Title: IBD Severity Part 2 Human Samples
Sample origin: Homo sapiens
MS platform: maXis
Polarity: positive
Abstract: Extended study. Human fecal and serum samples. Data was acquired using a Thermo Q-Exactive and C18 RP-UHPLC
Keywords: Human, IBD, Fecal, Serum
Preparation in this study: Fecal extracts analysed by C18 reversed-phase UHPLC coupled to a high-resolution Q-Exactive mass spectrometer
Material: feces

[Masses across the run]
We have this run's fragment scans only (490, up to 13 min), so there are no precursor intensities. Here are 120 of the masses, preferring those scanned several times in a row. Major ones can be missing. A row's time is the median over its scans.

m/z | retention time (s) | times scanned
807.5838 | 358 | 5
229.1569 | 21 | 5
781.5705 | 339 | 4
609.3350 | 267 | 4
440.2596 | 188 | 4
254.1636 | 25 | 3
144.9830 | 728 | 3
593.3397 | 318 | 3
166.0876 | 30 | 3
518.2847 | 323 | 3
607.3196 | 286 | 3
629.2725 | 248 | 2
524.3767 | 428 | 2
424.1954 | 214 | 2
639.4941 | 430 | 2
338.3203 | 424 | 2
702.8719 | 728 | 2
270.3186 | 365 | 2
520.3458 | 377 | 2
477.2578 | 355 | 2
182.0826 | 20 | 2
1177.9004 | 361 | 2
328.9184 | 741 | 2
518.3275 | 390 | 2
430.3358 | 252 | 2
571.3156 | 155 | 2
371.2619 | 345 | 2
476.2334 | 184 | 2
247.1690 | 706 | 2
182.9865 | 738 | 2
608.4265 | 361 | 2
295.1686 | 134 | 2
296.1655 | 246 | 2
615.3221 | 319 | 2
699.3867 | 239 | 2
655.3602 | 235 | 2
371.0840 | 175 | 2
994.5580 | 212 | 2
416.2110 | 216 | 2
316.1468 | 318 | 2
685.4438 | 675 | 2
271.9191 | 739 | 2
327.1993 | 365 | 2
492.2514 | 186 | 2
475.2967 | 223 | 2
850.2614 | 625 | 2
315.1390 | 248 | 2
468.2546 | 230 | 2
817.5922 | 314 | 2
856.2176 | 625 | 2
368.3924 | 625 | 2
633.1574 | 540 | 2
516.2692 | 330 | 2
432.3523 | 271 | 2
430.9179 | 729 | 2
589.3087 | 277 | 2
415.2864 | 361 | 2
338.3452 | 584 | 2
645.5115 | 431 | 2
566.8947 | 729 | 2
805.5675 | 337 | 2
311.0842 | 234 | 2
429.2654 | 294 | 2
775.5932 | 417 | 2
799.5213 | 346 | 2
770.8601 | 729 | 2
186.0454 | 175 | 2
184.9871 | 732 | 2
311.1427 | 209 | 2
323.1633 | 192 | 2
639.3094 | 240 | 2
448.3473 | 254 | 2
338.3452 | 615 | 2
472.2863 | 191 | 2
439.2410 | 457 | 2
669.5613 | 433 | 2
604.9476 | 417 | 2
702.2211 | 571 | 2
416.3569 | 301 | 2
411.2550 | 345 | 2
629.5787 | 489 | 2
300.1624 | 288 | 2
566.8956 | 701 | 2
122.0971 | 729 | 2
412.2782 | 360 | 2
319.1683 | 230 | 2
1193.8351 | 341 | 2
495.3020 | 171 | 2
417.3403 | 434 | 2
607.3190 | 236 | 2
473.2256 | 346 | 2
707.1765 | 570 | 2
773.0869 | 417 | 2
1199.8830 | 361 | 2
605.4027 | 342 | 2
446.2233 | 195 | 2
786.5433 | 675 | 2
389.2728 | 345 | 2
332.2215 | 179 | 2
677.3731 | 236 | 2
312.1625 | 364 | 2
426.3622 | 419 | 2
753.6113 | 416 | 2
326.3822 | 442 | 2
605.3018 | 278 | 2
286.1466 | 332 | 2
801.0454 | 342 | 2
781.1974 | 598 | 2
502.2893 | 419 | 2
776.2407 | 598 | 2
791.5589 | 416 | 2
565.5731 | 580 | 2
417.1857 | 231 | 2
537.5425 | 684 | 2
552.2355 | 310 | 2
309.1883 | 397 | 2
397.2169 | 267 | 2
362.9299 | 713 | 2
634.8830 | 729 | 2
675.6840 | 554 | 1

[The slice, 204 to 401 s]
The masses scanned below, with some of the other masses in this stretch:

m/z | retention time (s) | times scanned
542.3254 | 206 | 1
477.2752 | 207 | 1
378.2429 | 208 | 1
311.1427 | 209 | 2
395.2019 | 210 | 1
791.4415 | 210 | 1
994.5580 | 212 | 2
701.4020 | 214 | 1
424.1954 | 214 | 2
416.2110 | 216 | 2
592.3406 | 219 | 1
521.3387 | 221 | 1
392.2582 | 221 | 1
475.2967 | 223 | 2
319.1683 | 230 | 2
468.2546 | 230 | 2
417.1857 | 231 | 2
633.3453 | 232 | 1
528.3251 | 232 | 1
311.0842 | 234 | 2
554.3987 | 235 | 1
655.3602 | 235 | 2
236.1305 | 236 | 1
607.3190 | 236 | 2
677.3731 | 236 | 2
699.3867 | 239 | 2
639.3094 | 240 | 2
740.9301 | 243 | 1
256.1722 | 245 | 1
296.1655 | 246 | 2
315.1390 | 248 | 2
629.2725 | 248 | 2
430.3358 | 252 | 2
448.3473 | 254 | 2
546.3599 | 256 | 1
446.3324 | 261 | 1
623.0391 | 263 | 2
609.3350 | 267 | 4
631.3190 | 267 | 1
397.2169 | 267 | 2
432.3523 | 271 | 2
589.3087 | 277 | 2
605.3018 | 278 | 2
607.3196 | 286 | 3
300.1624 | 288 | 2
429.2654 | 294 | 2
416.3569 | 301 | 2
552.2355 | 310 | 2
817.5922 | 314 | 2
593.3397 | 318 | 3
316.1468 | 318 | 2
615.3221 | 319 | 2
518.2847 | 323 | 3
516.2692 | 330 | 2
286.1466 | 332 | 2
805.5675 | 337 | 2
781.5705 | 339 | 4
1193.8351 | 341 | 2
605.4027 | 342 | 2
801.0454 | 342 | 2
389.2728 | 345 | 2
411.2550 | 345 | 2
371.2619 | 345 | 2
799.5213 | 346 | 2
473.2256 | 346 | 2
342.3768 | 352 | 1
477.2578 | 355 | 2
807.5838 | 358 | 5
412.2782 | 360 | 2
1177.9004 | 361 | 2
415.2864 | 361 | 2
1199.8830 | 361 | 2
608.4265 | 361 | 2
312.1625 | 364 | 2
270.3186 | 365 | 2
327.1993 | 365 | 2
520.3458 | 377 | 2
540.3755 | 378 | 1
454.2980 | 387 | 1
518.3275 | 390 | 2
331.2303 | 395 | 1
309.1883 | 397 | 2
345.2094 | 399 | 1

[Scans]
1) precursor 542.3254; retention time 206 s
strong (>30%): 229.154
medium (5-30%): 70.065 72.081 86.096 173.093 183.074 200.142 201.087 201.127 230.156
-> Ion C25H44N5O8+, likely [M+H]+ of C25H43N5O8; structure open. A better scan would help confirm this.
Peaks: 70.065 = C4H8N+; 72.081 = C4H10N+; 86.096 = C5H12N+; 200.142 = C14H18N+; 201.087 = C8H13N2O4+; 201.127 = C14H17O+; 229.154 = C11H21N2O3+

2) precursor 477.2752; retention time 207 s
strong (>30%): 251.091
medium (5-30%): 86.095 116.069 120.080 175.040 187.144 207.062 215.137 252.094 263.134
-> Ion C24H37N4O6+, likely [M+H]+ of C24H36N4O6; structure open. A better scan would help confirm this.
Chance of each structure for C24H36N4O6 [M+H]+: 0.11 CCC(C)C(NC(=O)C(N)C(C)O)C(=O)NC(Cc1ccccc1)C(=O)N1CCCC1C(=O)O (in silico); 0.06 CC(C)CC(NC(=O)C(N)C(C)O)C(=O)NC(Cc1ccccc1)C(=O)N1CCCC1C(=O)O (in silico); 0.83 none of these
Peaks: 86.095 = C5H12N+; 116.069 = C5H10NO2+; 120.080 = C8H10N+; 187.144 = C9H19N2O2+; 215.137 = C10H19N2O3+; 263.134 = C9H19N4O5+

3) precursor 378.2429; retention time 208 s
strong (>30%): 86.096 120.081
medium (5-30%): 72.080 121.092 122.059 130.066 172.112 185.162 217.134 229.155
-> Ion C20H32N3O4+, likely [M+H]+ of C20H31N3O4; structure open. A better scan would help confirm this.
Chance of each structure for C20H31N3O4 [M+H]+: 0.12 Val-Leu-Phe, CC(C)CC(NC(=O)C(N)C(C)C)C(=O)NC(Cc1ccccc1)C(=O)O; 0.05 Val-Ile-Phe, CCC(C)C(NC(=O)C(N)C(C)C)C(=O)NC(Cc1ccccc1)C(=O)O; 0.83 none of these
Peaks: 72.080 = C4H10N+; 86.096 = C5H12N+; 120.081 = C8H10N+; 122.059 = C7H8NO+; 130.066 = C9H8N+; 172.112 = C12H14N+; 185.162 = C10H21N2O+ (C10H11NO3 lost); 217.134 = C13H17N2O+ (C7H15NO3 lost); 229.155 = C11H21N2O3+ (C9H11NO lost)

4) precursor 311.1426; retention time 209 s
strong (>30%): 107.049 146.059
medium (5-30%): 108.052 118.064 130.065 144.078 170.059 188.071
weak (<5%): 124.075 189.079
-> Ion C18H19N2O3+, likely [M+H]+ of C18H18N2O3; structure open.
Peaks: 107.049 = C7H7O+; 118.064 = C8H8N+ (C10H11NO3 lost); 124.075 = C7H10NO+ (C11H9NO2 lost); 130.065 = C9H8N+ (C9H11NO3 lost); 144.078 = C10H10N+ (C8H9NO3 lost); 146.059 = C9H8NO+ (C9H11NO2 lost); 170.059 = C11H8NO+ (C7H11NO2 lost); 188.071 = C11H10NO2+ (C7H9NO lost)

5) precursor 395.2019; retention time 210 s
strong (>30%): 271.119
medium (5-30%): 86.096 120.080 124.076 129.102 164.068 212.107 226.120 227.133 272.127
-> Tentative composition C23H27N2O4+. A better scan would help confirm this.
Peaks: 86.096 = C5H12N+; 120.080 = C8H10N+; 124.076 = C7H10NO+; 129.102 = C6H13N2O+; 164.068 = C9H10NO2+; 212.107 = C14H14NO+ (C9H13NO3 lost); 226.120 = C15H16NO+ (C8H11NO3 lost); 272.127 = C16H18NO3+ (C7H9NO lost)

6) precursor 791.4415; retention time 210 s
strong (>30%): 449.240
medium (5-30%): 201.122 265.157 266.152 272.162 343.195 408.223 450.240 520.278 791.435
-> Ion C37H59N8O11+, likely [M+H]+ of C37H58N8O11; structure open. A better scan would help confirm this.
Chance of each structure for C37H58N8O11 [M+H]+: 0.28 CC(NC(=O)C(NC(=O)C(N)C(C)O)C(C)C)C(=O)NC(C)C(=O)N1CCCC1C(=O)NC(CO)C(=O)NC(C(=O)NC(Cc1ccccc1)C(=O)O)C(C)C; 0.72 none of these
Peaks: 266.152 = C18H20NO+

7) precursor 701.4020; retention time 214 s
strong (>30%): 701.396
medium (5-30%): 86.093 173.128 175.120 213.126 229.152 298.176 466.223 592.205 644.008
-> Tentative composition C30H62NaO16+. Another ion of the same compound would help confirm this.

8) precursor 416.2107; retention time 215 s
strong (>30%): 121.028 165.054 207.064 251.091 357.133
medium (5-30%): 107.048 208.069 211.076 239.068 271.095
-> Tentative composition C23H30NO6+.
Peaks: 107.048 = C7H7O+; 121.028 = C7H5O2+; 165.054 = C9H9O3+; 207.064 = C11H11O4+; 211.076 = C14H11O2+; 239.068 = C15H11O3+ (C8H19NO3 lost); 251.091 = C13H15O5+ (C10H15NO lost); 271.095 = C16H15O4+ (C7H15NO2 lost); 357.133 = C20H21O6+ (C3H9N lost)

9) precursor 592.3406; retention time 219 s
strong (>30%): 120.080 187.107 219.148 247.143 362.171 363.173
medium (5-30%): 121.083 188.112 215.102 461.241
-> Ion C29H46N5O8+, likely [M+H]+ of C29H45N5O8; structure open. A better scan would help confirm this.
Peaks: 120.080 = C8H10N+; 187.107 = C8H15N2O3+; 215.102 = C9H15N2O4+; 219.148 = C13H19N2O+; 247.143 = C14H19N2O2+; 362.171 = C18H24N3O5+

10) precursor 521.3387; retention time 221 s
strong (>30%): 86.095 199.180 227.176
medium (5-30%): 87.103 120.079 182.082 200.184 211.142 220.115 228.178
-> Ion C27H45N4O6+, likely [M+H]+ of C27H44N4O6; structure open. A better scan would help confirm this.
Peaks: 86.095 = C5H12N+; 120.079 = C8H10N+; 182.082 = C9H12NO3+; 199.180 = C11H23N2O+; 211.142 = C11H19N2O2+

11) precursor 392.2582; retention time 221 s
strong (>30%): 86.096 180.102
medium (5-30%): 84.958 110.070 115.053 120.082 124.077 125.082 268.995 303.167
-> Ion C21H34N3O4+, likely [M+H]+ of C21H33N3O4; structure open. A better scan would help confirm this.
Peaks: 86.096 = C5H12N+; 110.070 = C5H8N3+; 115.053 = C9H7+; 120.082 = C8H10N+; 124.077 = C7H10NO+; 180.102 = C10H14NO2+; 303.167 = C17H23N2O3+ (C4H11NO lost)

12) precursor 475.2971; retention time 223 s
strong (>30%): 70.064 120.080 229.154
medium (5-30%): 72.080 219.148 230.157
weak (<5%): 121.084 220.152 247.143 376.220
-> Tentative composition C25H39N4O5+. A better scan would help confirm this.
Peaks: 70.064 = C4H8N+; 72.080 = C4H10N+; 120.080 = C8H10N+; 219.148 = C13H19N2O+; 229.154 = C11H21N2O3+

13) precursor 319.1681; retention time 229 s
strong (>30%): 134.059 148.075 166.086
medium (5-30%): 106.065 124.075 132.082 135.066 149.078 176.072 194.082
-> Ion C17H23N2O4+, likely [M+H]+ of C17H22N2O4; structure open.
Peaks: 106.065 = C7H8N+; 124.075 = C7H10NO+ (C10H13NO3 lost); 132.082 = C9H10N+ (C8H13NO4 lost); 134.059 = C8H8NO+ (C9H15NO3 lost); 148.075 = C9H10NO+ (C8H13NO3 lost); 166.086 = C9H12NO2+ (C8H11NO2 lost); 194.082 = C10H12NO3+ (C7H11NO lost)

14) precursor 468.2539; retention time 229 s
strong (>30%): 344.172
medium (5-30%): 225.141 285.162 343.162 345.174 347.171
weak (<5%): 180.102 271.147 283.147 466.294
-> Tentative composition C26H34N3O5+. A better scan would help confirm this.
Peaks: 180.102 = C10H14NO2+; 225.141 = C8H21N2O5+; 271.147 = C21H19+ (C5H15N3O5 lost); 285.162 = C22H21+ (C4H13N3O5 lost); 343.162 = C19H23N2O4+ (C7H11NO lost); 347.171 = C22H23N2O2+ (C4H11NO3 lost)

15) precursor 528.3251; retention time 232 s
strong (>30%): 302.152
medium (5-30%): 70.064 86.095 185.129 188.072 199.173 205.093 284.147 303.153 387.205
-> Ion C28H42N5O5+, likely [M+H]+ of C28H41N5O5; structure open. A better scan would help confirm this.
Peaks: 70.064 = C4H8N+; 86.095 = C5H12N+; 185.129 = C9H17N2O2+; 205.093 = C6H13N4O4+; 302.152 = C16H20N3O3+

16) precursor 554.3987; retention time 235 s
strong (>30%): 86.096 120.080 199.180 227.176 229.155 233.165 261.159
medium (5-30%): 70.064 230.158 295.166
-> Ion C28H52N5O6+, likely [M+H]+ of C28H51N5O6; structure open. A better scan would help confirm this.
Peaks: 70.064 = C4H8N+; 86.096 = C5H12N+; 120.080 = C8H10N+; 199.180 = C11H23N2O+; 233.165 = C14H21N2O+; 261.159 = C15H21N2O2+

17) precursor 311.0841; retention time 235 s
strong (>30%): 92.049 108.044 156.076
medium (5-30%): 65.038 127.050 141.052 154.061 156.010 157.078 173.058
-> [M+H]+ of C12H14N4O4S; best candidate, uncertain: Sulfadimethoxine, COc1cc(NS(=O)(=O)c2ccc(N)cc2)nc(OC)n1. A better scan would help confirm this.
Chance of each structure for C12H14N4O4S [M+H]+: 0.60 Sulfadimethoxine, COc1cc(NS(=O)(=O)c2ccc(N)cc2)nc(OC)n1; 0.06 Sulfadoxine, COc1ncnc(NS(=O)(=O)c2ccc(N)cc2)c1OC; 0.05 sulphamoprine, COc1cc(OC)nc(NS(=O)(=O)c2ccc(N)cc2)n1; 0.29 none of these
Peaks: 65.038 = C5H5+; 92.049 = C6H6N+; 108.044 = C6H6NO+; 127.050 = C5H7N2O2+ (C7H8N2O2S lost); 154.061 = C6H8N3O2+ (C6H7NO2S lost); 156.010 = C6H6NO2S+ (C6H9N3O2 lost); 156.076 = C6H10N3O2+ (C6H5NO2S lost)

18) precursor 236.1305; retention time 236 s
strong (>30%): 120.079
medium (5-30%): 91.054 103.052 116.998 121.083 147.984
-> [M+H]+ of C13H17NO3; best candidate, uncertain: Phe-C4:0, CCCC(=O)NC(Cc1ccccc1)C(=O)O.
Chance of each structure for C13H17NO3 [M+H]+: 0.56 Phe-C4:0, CCCC(=O)NC(Cc1ccccc1)C(=O)O; 0.06 2-(2-methylpropanoylamino)-3-phenylpropanoic acid, CC(C)C(=O)NC(Cc1ccccc1)C(=O)O; 0.38 none of these
Peaks: 91.054 = C7H7+ (C6H11NO3 lost); 103.052 = C8H7+ (C5H11NO3 lost); 120.079 = C8H10N+ (C5H8O3 lost)

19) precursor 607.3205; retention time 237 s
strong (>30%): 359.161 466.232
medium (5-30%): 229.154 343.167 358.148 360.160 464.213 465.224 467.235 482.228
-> Tentative composition C33H43N4O7+.
Peaks: 229.154 = C11H21N2O3+; 360.160 = C23H22NO3+; 464.213 = C26H30N3O5+ (C7H13NO2 lost); 465.224 = C28H33O6+ (C5H10N4O lost)

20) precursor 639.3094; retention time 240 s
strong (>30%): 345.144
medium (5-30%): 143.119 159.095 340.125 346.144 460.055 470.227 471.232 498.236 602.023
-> Tentative composition C33H43N4O9+. Class: Tetrapyrroles and derivatives. A better scan would help confirm this.

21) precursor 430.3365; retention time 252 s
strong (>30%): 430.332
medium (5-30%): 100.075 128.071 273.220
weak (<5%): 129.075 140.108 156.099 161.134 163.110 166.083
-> The ion is C27H44NO3+. A better scan would help confirm this.
Peaks: 100.075 = C5H10NO+; 128.071 = C6H10NO2+; 140.108 = C8H14NO+; 156.099 = C8H14NO2+; 163.110 = C11H15O+; 273.220 = C19H29O+ (C8H15NO2 lost); 430.332 = C27H44NO3+ precursor

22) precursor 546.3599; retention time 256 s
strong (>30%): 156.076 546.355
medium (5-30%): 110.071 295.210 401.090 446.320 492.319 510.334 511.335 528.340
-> Likely His-CA, CC(CCC(=O)NC(Cc1cnc[nH]1)C(=O)O)C1CCC2C3C(O)CC4CC(O)CCC4(C)C3CC(O)C12C or a close isomer (C30H47N3O6, [M+H]+).
Chance of each structure for C30H47N3O6 [M+H]+: 0.26 His-CA, CC(CCC(=O)NC(Cc1cnc[nH]1)C(=O)O)C1CCC2C3C(O)CC4CC(O)CCC4(C)C3CC(O)C12C; 0.06 CC(CCC(=O)c1ncc(CC(N)C(=O)O)[nH]1)C1CCC2C3C(O)CC4CC(O)CCC4(C)C3CC(O)C12C; 0.68 none of these
Peaks: 110.071 = C5H8N3+; 156.076 = C6H10N3O2+; 295.210 = C14H31O6+; 492.319 = C30H42N3O3+ (3 H2O lost); 510.334 = C30H44N3O4+ (2 H2O lost); 528.340 = C30H46N3O5+ (H2O lost); 546.355 = C30H48N3O6+ precursor

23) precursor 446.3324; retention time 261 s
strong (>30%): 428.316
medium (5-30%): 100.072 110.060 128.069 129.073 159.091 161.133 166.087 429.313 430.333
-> Tentative composition C27H44NO4+. A better scan would help confirm this.
Peaks: 110.060 = C6H8NO+; 128.069 = C6H10NO2+; 161.133 = C12H17+; 166.087 = C9H12NO2+; 428.316 = C27H42NO3+ (H2O lost)

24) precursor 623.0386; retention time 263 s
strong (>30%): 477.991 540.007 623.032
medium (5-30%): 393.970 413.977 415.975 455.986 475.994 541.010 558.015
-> Likely inorganic or metal-containing ion. A better scan would help confirm this.

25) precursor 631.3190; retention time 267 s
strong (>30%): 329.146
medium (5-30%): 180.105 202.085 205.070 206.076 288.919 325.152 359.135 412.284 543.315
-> Ion C33H44N4NaO7+, likely [M+Na]+ of C33H44N4O7; structure open. Another ion of the same compound would help confirm this.

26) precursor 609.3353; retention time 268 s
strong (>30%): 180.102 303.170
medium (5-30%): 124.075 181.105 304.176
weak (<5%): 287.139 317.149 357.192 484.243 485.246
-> Appears at about the same time as scan 25, and together they fit one molecule, C33H44N4O7, as [M+Na]+ there and [M+H]+ here. So this ion is probably C33H45N4O7+.
Peaks: 124.075 = C7H10NO+; 180.102 = C10H14NO2+

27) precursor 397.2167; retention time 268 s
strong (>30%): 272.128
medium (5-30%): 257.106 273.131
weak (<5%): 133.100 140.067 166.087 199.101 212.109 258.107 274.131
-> Tentative composition C23H29N2O4+. A better scan would help confirm this.
Peaks: 272.128 = C16H18NO3+ (C7H11NO lost)

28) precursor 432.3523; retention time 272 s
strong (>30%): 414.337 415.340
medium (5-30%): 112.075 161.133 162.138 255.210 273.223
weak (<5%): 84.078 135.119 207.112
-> Tentatively CC1CNC2C(C)C3C(CC4C5CCC6CC(O)CCC6(C)C5CCC43C)OC2(O)C1 or a related isomer (C27H45NO3, [M+H]+).
Chance of each structure for C27H45NO3 [M+H]+: 0.35 CC1CNC2C(C)C3C(CC4C5CCC6CC(O)CCC6(C)C5CCC43C)OC2(O)C1; 0.06 CC1CNC2(CC1O)OC1CC3C4CCC5CC(O)CCC5(C)C4CCC3(C)C1C2C; 0.03 Peimine, CC1CCC2N(C1)CC1C3CC4C(CC(O)C5CC(O)CCC54C)C3CCC1C2(C)O; 0.56 none of these
Peaks: 84.078 = C5H10N+; 112.075 = C6H10NO+; 161.133 = C12H17+; 255.210 = C19H27+ (C8H19NO3 lost); 273.223 = C19H29O+ (C8H17NO2 lost); 414.337 = C27H44NO2+ (H2O lost)

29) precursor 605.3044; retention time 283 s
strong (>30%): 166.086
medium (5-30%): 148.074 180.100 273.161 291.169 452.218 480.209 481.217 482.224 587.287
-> Ion C33H41N4O7+, likely [M+H]+ of C33H40N4O7; structure open.
Peaks: 148.074 = C9H10NO+; 166.086 = C9H12NO2+; 180.100 = C10H14NO2+; 291.169 = C16H23N2O3+; 481.217 = C28H33O7+ (C5H8N4 lost); 587.287 = C33H39N4O6+ (H2O lost)

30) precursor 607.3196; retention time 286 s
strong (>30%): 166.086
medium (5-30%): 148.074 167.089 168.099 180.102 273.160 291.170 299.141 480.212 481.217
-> Tentative composition C33H43N4O7+. Class: Tetrapyrroles and derivatives. A better scan would help confirm this.
Peaks: 148.074 = C9H10NO+; 166.086 = C9H12NO2+; 168.099 = C4H14N3O4+; 180.102 = C10H14NO2+; 481.217 = C28H33O7+ (C5H10N4 lost)

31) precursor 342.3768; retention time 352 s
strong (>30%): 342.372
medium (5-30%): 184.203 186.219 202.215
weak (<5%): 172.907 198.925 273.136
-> Ion C22H48NO+, likely [M]+ of C22H48NO; structure open. A better scan would help confirm this.
Chance of each structure for C22H48NO [M]+: 0.17 CCCCCCCCCC[N+](C)(C)CCCCCCCCCCO (in silico); 0.83 none of these
Peaks: 186.219 = C12H28N+ (C10H20O lost); 202.215 = C12H28NO+ (C10H20 lost); 342.372 = C22H48NO+ precursor

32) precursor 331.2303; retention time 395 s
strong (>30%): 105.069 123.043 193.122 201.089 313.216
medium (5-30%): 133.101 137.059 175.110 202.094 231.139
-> Tentatively 11-Hydroxy-THC, CCCCCc1cc(O)c2c(c1)OC(C)(C)C1CCC(CO)=CC21 or a related isomer (C21H30O3, [M+H]+).
Chance of each structure for C21H30O3 [M+H]+: 0.34 11-Hydroxy-THC, CCCCCc1cc(O)c2c(c1)OC(C)(C)C1CCC(CO)=CC21; 0.18 7-Hydroxycannabidiol, C=C(C)C1CCC(CO)=CC1c1c(O)cc(CCCCC)cc1O; 0.11 8-Hydroxy-delta-9-THC, CCCCCc1cc(O)c2c(c1)OC(C)(C)C1CC(O)C(C)=CC21; 0.09 6beta-hydroxycannabidiol, C=C(C)C1CC(O)C(C)=CC1c1c(O)cc(CCCCC)cc1O; 0.04 CCCCCc1cc(O)c2c(c1)OC(C)(C)C1CC=C(C)C(O)C21; 0.24 none of these
Peaks: 105.069 = C8H9+; 123.043 = C7H7O2+; 133.101 = C10H13+ (C11H18O3 lost); 137.059 = C8H9O2+ (C13H22O lost); 175.110 = C12H15O+ (C9H16O2 lost); 193.122 = C12H17O2+ (C9H14O lost); 201.089 = C13H13O2+ (C8H18O lost); 231.139 = C15H19O2+ (C6H12O lost); 313.216 = C21H29O2+ (H2O lost)

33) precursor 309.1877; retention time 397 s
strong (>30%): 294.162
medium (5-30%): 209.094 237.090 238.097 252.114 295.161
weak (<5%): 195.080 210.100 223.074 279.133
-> Tentative composition C21H25O2+.
Peaks: 209.094 = C15H13O+ (C6H12O lost); 223.074 = C15H11O2+ (C6H14 lost); 237.090 = C16H13O2+ (C5H12 lost)

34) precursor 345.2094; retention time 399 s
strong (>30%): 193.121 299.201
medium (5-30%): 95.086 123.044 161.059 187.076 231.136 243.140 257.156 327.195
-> [M+H]+ of C21H28O4; best candidate, uncertain: 11-Nor-9-carboxy-.DELTA.9-THC, CCCCCc1cc(O)c2c(c1)OC(C)(C)C1CCC(C(=O)O)=CC21.
Chance of each structure for C21H28O4 [M+H]+: 0.56 11-Nor-9-carboxy-.DELTA.9-THC, CCCCCc1cc(O)c2c(c1)OC(C)(C)C1CCC(C(=O)O)=CC21; 0.14 C=C(C)C1CCC(C(=O)O)=CC1c1c(O)cc(CCCCC)cc1O; 0.30 none of these
Peaks: 95.086 = C7H11+; 123.044 = C7H7O2+; 161.059 = C10H9O2+ (C11H20O2 lost); 187.076 = C12H11O2+ (C9H18O2 lost); 193.121 = C12H17O2+ (C9H12O2 lost); 231.136 = C15H19O2+ (C6H10O2 lost); 299.201 = C20H27O2+ (CH2O2 lost); 327.195 = C21H27O3+ (H2O lost)

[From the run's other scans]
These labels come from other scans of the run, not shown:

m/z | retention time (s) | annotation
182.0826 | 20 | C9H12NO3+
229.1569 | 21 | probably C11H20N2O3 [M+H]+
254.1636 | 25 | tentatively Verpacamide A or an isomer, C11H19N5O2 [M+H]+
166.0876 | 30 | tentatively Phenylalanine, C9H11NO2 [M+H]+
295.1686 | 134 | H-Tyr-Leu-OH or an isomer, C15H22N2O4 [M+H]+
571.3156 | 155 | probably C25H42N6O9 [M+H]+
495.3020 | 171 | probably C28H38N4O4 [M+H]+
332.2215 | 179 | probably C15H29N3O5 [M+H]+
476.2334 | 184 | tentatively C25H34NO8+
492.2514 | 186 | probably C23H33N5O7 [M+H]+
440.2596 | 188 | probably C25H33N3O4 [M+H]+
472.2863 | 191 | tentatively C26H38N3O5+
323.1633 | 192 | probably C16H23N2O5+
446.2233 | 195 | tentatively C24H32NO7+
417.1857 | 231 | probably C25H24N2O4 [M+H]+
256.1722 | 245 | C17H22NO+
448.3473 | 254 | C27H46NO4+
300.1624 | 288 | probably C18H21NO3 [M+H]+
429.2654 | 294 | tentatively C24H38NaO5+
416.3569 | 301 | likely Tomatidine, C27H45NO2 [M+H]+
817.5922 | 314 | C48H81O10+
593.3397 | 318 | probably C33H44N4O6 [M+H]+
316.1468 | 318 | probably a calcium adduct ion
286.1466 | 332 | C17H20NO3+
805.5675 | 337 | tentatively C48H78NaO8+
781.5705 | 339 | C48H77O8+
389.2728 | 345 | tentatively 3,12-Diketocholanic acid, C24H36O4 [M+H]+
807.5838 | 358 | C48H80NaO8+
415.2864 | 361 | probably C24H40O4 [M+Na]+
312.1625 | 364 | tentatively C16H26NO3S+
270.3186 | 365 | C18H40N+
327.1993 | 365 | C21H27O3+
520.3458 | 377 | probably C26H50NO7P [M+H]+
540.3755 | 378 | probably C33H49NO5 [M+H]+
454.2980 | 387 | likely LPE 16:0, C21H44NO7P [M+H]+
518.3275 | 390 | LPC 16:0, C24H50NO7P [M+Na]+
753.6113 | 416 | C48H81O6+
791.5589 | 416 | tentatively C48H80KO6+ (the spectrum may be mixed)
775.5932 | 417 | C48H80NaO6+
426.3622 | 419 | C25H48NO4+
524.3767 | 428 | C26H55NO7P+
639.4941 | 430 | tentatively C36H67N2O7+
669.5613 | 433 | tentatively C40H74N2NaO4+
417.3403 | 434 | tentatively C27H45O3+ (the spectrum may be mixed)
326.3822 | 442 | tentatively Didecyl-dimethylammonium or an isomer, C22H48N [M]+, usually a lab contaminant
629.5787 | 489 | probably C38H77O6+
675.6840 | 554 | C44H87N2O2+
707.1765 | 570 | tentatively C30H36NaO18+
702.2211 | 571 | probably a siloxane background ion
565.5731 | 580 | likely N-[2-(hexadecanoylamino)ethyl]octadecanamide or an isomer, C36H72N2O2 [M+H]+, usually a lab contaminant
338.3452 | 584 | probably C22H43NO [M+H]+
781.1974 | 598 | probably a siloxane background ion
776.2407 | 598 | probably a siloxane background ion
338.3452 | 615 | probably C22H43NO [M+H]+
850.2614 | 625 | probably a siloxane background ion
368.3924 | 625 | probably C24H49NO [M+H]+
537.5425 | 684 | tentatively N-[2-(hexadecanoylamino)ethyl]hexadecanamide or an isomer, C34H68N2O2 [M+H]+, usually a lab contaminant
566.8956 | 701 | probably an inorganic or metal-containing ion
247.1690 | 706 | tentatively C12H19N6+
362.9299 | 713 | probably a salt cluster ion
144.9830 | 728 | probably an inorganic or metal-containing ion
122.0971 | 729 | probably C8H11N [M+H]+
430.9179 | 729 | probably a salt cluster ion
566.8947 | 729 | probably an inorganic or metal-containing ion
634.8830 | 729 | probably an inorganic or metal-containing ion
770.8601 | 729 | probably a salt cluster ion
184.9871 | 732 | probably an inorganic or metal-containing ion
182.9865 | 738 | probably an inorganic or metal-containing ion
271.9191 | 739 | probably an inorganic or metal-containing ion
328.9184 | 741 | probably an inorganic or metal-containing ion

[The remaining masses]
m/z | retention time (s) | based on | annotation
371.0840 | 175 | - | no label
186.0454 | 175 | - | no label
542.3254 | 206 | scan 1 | probably C25H43N5O8 [M+H]+
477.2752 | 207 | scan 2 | probably C24H36N4O6 [M+H]+
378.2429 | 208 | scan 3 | probably C20H31N3O4 [M+H]+
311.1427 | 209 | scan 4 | probably C18H18N2O3 [M+H]+
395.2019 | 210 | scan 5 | tentatively C23H27N2O4+
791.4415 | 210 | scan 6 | probably C37H58N8O11 [M+H]+
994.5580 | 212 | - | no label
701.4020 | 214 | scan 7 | tentatively C30H62NaO16+
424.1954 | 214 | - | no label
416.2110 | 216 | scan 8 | tentatively C23H30NO6+
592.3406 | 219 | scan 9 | probably C29H45N5O8 [M+H]+
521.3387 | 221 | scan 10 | probably C27H44N4O6 [M+H]+
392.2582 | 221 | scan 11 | probably C21H33N3O4 [M+H]+
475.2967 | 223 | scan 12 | tentatively C25H39N4O5+
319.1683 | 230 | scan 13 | probably C17H22N2O4 [M+H]+
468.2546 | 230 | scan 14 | tentatively C26H34N3O5+
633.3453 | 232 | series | probably an ethoxylated polymer, one of a series 44.026 Da apart in neutral mass
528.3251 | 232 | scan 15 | probably C28H41N5O5 [M+H]+
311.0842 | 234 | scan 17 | tentatively Sulfadimethoxine, C12H14N4O4S [M+H]+, often an added standard
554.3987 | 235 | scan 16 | probably C28H51N5O6 [M+H]+
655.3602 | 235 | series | probably an ethoxylated polymer, one of a series 44.026 Da apart in neutral mass
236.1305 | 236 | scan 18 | tentatively Phe-C4:0, C13H17NO3 [M+H]+
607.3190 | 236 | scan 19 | tentatively C33H43N4O7+
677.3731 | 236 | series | probably an ethoxylated polymer, one of a series 44.026 Da apart in neutral mass
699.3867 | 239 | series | probably an ethoxylated polymer, one of a series 44.026 Da apart in neutral mass
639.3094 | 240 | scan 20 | tentatively C33H43N4O9+
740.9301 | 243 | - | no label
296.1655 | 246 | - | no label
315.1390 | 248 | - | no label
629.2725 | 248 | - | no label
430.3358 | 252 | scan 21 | probably C27H44NO3+
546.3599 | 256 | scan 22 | likely His-CA or an isomer, C30H47N3O6 [M+H]+
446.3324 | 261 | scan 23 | tentatively C27H44NO4+
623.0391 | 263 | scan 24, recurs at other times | probably an inorganic or metal-containing ion (perhaps background, or a peak's tail)
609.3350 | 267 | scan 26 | probably C33H44N4O7 [M+H]+
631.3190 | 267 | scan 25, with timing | probably [M+Na]+ of the molecule that gives 609.3350 (C33H44N4O7)
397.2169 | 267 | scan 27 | tentatively C23H29N2O4+
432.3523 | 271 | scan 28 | tentatively CC1CNC2C(C)C3C(CC4C5CCC6CC(O)CCC6(C)C5CCC43C)OC2(O)C1 or an isomer, C27H45NO3 [M+H]+
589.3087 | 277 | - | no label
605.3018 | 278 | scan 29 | probably C33H40N4O7 [M+H]+
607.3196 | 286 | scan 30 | tentatively C33H43N4O7+
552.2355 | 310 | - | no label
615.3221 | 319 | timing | probably [M+Na]+ of the molecule that gives 593.3397 (C33H44N4O6)
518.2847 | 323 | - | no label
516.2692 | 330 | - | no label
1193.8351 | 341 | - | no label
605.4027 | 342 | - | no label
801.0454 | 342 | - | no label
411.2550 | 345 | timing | probably [M+Na]+ of the molecule that gives 389.2728 (tentatively 3,12-Diketocholanic acid)
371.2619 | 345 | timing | probably [M+H-H2O]+ of the molecule that gives 389.2728 (tentatively 3,12-Diketocholanic acid)
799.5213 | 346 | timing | probably [2M+Na]+ of the molecule that gives 389.2728 (tentatively 3,12-Diketocholanic acid)
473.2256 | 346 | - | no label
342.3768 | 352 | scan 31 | probably C22H48NO [M]+
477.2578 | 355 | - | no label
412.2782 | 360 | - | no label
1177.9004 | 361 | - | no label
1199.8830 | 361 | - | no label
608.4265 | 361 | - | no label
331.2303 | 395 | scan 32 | tentatively 11-Hydroxy-THC or an isomer, C21H30O3 [M+H]+
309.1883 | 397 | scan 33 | tentatively C21H25O2+
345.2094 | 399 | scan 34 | tentatively 11-Nor-9-carboxy-.DELTA.9-THC, C21H28O4 [M+H]+
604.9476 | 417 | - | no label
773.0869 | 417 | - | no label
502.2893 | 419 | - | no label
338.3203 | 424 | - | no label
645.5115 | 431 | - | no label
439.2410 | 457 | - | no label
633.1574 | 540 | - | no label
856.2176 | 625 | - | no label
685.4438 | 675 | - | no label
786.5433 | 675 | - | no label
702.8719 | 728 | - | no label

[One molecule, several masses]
- At 267 s, 2 masses probably come from one molecule, C33H44N4O7: 609.3350 [M+H]+ and 631.3190 [M+Na]+.
- At 318 s, 2 masses probably come from one molecule, C33H44N4O6: 593.3397 [M+H]+ and 615.3221 [M+Na]+.
- At 345 s, 4 masses probably come from one molecule, tentatively 3,12-Diketocholanic acid (C24H36O4): 389.2728 [M+H]+, 411.2550 [M+Na]+, 371.2619 [M+H-H2O]+ and 799.5213 [2M+Na]+.